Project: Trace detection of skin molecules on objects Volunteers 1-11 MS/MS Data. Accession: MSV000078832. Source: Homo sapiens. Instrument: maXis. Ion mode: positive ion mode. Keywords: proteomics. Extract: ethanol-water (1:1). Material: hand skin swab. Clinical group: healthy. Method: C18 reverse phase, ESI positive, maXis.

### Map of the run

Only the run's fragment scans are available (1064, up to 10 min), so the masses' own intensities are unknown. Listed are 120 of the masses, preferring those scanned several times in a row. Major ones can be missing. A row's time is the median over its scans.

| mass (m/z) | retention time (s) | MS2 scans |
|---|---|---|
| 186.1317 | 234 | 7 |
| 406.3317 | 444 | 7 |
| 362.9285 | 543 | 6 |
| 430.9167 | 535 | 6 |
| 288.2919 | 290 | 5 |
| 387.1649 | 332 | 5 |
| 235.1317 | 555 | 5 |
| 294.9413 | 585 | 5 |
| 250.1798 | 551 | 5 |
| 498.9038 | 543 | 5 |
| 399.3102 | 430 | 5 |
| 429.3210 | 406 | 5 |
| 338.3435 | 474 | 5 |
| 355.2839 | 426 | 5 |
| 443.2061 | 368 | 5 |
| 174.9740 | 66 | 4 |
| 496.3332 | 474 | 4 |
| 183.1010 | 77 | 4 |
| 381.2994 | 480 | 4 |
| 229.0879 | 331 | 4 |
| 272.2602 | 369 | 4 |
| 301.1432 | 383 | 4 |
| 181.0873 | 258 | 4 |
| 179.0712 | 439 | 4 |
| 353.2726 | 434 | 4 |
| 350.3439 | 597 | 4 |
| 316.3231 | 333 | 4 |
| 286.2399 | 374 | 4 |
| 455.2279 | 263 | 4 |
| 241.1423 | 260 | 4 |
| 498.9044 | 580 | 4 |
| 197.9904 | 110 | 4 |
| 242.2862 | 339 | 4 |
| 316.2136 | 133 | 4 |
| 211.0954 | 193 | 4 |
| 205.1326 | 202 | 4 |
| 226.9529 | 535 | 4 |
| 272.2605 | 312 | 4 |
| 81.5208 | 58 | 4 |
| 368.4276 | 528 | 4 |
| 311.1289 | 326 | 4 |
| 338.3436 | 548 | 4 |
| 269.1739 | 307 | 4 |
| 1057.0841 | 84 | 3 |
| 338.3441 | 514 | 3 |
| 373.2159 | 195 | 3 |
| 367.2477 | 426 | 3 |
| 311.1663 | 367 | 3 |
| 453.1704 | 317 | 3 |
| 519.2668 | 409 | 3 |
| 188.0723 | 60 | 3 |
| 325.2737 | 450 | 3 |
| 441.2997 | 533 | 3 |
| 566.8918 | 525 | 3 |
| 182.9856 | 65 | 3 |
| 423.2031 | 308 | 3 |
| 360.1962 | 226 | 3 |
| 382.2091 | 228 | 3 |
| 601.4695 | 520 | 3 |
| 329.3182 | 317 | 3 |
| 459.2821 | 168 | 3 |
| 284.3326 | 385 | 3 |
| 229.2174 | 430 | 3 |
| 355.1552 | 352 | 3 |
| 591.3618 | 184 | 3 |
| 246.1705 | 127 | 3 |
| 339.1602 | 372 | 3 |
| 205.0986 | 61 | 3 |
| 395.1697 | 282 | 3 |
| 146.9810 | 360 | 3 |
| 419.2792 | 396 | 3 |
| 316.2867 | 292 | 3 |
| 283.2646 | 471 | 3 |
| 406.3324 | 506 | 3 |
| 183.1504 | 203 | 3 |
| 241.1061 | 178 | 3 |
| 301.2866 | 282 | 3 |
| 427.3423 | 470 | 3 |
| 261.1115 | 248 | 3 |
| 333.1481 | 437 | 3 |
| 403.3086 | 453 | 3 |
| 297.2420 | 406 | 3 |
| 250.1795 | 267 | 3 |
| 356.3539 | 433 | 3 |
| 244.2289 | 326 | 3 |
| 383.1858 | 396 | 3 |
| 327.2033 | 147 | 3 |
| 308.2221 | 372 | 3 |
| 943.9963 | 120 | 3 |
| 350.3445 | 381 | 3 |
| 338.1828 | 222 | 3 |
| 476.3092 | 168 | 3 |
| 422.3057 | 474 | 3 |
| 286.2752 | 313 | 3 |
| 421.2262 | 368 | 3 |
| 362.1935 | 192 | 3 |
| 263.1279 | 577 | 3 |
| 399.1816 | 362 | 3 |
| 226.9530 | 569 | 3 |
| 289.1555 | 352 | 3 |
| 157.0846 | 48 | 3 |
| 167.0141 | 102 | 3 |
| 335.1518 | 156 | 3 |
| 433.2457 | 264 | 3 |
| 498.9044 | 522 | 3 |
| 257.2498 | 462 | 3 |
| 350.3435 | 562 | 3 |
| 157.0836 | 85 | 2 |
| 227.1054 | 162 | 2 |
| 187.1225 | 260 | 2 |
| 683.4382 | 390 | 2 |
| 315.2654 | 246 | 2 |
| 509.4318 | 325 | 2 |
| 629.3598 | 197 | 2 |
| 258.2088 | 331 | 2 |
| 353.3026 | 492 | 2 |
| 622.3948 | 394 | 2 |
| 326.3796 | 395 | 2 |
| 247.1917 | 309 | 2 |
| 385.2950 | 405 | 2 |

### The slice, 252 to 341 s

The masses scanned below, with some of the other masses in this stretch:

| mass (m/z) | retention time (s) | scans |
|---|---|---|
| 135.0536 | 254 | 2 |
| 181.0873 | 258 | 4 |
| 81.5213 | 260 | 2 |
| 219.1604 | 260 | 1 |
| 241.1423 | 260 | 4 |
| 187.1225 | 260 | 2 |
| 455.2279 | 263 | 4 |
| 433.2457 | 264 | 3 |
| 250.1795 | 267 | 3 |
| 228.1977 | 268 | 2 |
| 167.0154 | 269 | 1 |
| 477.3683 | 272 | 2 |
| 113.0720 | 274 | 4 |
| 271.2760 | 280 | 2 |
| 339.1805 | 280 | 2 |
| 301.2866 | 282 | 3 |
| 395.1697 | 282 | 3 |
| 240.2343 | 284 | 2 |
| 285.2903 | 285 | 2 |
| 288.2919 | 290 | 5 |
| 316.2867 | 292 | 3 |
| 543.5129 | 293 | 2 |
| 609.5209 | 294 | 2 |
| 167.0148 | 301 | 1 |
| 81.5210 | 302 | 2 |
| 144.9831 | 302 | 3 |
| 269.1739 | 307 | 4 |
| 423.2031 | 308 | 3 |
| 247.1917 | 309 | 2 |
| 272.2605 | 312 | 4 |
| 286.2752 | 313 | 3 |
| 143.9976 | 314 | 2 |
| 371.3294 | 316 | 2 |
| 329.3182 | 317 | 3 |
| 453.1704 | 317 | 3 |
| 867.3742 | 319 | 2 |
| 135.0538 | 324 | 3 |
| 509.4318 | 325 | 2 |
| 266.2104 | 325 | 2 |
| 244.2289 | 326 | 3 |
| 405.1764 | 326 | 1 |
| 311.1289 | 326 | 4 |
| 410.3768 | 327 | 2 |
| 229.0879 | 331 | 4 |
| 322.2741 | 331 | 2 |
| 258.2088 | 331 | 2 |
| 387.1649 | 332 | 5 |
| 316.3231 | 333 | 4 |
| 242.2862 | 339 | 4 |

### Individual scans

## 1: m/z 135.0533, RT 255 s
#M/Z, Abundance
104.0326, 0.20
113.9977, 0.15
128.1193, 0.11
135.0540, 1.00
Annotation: Tentative composition C5H8N2NaO+. This ion alone may not settle the call.

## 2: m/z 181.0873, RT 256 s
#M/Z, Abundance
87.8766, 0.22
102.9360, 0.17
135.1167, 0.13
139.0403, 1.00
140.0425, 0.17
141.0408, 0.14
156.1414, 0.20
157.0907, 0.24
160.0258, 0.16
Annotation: Ion C10H13O3+, likely [M+H]+ of C10H12O3; structure open. Some main peaks are unassigned, so the spectrum may be mixed.

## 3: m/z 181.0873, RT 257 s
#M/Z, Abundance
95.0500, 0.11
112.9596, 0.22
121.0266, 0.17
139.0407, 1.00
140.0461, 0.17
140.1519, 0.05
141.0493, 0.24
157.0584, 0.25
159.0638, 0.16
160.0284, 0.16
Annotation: Tentatively Propylparaben, CCCOC(=O)c1ccc(O)cc1 (C10H12O3, [M+H]+). Some main peaks are unassigned, so the spectrum may be mixed.

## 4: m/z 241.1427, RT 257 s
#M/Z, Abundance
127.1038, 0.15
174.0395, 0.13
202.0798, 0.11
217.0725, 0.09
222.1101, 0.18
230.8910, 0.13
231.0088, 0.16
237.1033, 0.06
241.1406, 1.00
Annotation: Ion formula C11H22NaO4+; adduct and structure open. This ion alone may not settle the call.

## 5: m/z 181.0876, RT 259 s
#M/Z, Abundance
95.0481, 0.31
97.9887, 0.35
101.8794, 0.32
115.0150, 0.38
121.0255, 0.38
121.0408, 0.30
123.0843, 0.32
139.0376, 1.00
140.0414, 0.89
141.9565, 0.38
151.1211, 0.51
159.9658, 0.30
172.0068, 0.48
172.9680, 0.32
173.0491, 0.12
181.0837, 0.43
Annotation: Ion C10H13O3+, likely [M+H]+ of C10H12O3; structure open. Some main peaks are unassigned, so the spectrum may be mixed.

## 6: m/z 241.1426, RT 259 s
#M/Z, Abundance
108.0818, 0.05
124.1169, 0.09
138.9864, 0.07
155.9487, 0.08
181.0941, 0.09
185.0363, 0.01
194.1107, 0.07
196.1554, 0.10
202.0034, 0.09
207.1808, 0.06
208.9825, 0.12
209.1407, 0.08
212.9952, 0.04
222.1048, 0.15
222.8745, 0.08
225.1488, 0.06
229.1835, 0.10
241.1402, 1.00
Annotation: Ion formula C11H22NaO4+; adduct and structure open. This ion alone may not settle the call.

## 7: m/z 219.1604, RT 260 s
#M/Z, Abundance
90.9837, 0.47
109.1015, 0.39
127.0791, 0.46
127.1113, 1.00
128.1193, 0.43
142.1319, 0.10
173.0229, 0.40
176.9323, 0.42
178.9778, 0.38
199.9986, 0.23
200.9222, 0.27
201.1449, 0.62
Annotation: Lipid MG 8:0 (C11H22O4, [M+H]+); chains and positions are not fixed. Some main peaks are unassigned, so the spectrum may be mixed.

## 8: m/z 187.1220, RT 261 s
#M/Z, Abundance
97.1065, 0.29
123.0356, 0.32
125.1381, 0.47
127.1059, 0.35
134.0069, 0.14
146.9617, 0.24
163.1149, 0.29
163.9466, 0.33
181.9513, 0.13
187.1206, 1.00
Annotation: Ion formula C10H16N2Na+; adduct and structure open. This ion alone may not settle the call. Some main peaks are unassigned, so the spectrum may be mixed.

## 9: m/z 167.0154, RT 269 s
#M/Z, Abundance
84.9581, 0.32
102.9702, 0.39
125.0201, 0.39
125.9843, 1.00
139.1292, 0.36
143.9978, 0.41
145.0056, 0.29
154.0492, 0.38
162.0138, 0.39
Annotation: Likely calcium adduct ion: CaC5H7N2O2+. This scan alone may not settle the call.

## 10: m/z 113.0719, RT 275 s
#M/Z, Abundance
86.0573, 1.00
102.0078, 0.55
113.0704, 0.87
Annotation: Tentative composition C5H9N2O+. This scan alone may not settle the call.

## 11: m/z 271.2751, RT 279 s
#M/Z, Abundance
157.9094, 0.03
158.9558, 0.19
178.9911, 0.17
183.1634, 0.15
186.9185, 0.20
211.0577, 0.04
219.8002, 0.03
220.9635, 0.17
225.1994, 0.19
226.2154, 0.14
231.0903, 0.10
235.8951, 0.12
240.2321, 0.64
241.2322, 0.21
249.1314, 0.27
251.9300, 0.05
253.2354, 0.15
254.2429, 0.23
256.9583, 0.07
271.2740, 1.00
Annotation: Tentative composition C16H35N2O+. This scan alone may not settle the call.

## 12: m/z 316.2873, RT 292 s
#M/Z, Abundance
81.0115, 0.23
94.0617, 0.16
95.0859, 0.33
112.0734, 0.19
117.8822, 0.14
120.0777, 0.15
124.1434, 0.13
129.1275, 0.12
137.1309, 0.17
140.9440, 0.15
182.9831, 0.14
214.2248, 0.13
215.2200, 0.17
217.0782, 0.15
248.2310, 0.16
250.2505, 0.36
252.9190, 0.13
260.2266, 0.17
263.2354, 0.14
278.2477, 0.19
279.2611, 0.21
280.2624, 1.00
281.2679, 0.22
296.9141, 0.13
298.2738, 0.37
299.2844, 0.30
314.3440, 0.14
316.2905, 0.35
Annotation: Ion formula C18H38NO3+; adduct and structure open.

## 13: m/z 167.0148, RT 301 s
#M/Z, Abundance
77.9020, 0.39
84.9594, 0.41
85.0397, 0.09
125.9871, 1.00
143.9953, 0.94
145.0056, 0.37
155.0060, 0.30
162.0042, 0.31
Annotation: Likely calcium adduct ion: CaC5H7N2O2+.

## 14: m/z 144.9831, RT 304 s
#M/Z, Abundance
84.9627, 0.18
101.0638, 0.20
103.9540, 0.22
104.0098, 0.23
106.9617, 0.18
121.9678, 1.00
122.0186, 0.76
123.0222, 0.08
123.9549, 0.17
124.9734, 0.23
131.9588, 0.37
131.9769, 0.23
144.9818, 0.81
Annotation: Likely iron adduct ion: FeC3H7NO2+.

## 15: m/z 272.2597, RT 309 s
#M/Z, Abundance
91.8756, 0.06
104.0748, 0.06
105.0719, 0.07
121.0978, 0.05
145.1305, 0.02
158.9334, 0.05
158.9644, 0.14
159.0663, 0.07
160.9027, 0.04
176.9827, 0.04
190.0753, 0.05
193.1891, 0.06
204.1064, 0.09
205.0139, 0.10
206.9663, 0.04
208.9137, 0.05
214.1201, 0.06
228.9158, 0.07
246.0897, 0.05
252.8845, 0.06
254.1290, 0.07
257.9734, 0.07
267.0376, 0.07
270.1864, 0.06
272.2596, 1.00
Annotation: Ion formula C16H34NO2+; adduct and structure open. This scan alone may not settle the call.

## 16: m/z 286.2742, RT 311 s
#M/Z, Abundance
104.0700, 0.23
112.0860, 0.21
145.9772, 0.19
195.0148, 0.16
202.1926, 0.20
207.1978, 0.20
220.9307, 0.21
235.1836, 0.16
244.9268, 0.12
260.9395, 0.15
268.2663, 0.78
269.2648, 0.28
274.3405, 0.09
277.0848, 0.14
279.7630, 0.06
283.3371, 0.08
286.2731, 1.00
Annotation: Tentative composition C17H36NO2+. This scan alone may not settle the call.

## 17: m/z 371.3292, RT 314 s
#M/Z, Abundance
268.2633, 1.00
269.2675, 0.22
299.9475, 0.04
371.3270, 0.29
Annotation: Tentative composition C21H43N2O3+. This scan alone may not settle the call.
Peaks: 268.2633: C17H34NO+ | 371.3270: precursor

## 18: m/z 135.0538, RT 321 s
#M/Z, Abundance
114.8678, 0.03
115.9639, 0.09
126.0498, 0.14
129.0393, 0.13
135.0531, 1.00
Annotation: Tentative composition C5H8N2NaO+. This ion alone may not settle the call.

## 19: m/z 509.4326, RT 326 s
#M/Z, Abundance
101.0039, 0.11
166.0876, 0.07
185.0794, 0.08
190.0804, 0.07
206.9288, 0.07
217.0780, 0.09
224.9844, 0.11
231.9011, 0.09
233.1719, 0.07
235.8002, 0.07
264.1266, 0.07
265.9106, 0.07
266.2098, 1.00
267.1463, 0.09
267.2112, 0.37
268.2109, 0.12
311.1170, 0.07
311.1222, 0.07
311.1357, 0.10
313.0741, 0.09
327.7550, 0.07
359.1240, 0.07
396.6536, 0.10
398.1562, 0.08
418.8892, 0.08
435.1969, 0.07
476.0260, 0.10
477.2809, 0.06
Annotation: Tentatively N-lauroylethanolamine, CCCCCCCCCCCC(=O)NCCO or a related isomer (C14H29NO2, [2M+Na]+). This ion alone may not settle the call.
Peaks: 185.0794: C7H14NaO4+

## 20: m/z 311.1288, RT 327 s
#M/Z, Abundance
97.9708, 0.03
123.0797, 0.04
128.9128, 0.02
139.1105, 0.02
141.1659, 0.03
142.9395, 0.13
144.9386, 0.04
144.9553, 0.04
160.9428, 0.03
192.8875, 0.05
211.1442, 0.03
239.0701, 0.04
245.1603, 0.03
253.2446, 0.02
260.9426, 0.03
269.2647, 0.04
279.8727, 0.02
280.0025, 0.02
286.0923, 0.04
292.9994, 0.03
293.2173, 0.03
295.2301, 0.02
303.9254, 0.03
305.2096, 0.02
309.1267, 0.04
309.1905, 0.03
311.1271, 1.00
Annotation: Tentative composition C19H19O4+. This spectrum alone may not be enough to confirm it.

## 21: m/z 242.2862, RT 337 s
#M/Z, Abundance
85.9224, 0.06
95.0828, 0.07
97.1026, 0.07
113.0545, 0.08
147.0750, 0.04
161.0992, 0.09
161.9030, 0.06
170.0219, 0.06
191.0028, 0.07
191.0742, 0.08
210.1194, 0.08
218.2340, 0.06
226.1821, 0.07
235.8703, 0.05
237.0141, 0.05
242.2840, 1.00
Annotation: Tentative composition C16H36N+.

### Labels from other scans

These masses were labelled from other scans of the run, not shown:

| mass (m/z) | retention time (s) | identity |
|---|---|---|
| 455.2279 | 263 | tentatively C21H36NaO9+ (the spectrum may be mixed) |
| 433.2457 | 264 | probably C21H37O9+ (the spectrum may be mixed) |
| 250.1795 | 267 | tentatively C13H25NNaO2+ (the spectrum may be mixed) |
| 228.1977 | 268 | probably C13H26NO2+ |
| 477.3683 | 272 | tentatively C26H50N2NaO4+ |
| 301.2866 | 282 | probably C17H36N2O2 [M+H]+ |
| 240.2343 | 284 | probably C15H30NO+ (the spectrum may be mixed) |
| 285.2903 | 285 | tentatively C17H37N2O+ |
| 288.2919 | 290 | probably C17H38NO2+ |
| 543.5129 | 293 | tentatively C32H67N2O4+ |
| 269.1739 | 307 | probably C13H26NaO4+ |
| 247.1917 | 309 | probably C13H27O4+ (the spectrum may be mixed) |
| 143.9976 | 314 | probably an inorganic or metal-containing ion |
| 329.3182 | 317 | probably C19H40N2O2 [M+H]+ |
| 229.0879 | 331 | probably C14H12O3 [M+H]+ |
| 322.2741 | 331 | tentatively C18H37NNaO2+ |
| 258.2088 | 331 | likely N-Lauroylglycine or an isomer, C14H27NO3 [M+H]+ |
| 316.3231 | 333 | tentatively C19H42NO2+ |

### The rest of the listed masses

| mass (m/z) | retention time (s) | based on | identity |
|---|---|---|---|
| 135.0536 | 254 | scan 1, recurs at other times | tentatively C5H8N2NaO+ (perhaps background, or a peak's tail) |
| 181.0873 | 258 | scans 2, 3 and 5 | tentatively Propylparaben, C10H12O3 [M+H]+ (the spectrum may be mixed) |
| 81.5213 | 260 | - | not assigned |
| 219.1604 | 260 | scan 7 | likely MG 8:0, C11H22O4 [M+H]+ (the spectrum may be mixed) |
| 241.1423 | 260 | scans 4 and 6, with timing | probably [M+Na]+ of the molecule that gives 219.1604 (likely MG 8:0) |
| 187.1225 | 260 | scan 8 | probably C10H16N2Na+ (the spectrum may be mixed) |
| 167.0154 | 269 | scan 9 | probably a calcium adduct ion |
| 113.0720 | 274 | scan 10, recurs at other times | tentatively C5H9N2O+ (perhaps background, or a peak's tail) |
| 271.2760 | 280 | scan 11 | tentatively C16H35N2O+ |
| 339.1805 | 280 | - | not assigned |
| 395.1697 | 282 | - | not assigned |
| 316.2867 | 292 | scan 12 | probably C18H38NO3+ |
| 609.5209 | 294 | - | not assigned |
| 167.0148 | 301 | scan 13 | probably a calcium adduct ion |
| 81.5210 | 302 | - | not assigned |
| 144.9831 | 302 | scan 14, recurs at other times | probably an iron adduct ion (perhaps background, or a peak's tail) |
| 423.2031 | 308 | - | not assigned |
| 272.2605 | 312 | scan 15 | probably C16H34NO2+ |
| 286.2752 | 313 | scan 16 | tentatively C17H36NO2+ |
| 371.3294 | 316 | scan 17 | tentatively C21H43N2O3+ |
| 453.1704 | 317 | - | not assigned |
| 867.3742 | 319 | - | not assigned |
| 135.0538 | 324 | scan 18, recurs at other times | tentatively C5H8N2NaO+ (perhaps background, or a peak's tail) |
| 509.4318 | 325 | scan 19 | tentatively N-lauroylethanolamine or an isomer, C14H29NO2 [2M+Na]+ |
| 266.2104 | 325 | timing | probably [M+Na]+ of the molecule that gives 509.4318 (tentatively N-lauroylethanolamine or an isomer) |
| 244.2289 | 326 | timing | probably [M+H]+ of the molecule that gives 509.4318 (tentatively N-lauroylethanolamine or an isomer) |
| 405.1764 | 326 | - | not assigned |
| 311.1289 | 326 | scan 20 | tentatively C19H19O4+ |
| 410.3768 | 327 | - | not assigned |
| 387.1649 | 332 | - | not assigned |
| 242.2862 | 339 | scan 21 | tentatively C16H36N+ |

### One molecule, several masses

- At 260 s, 2 masses probably come from one molecule, likely MG 8:0 (C11H22O4): 219.1604 [M+H]+ and 241.1423 [M+Na]+.
- At 325 s, 3 masses probably come from one molecule, tentatively N-lauroylethanolamine or an isomer (C14H29NO2): 509.4318 [2M+Na]+, 244.2289 [M+H]+ and 266.2104 [M+Na]+.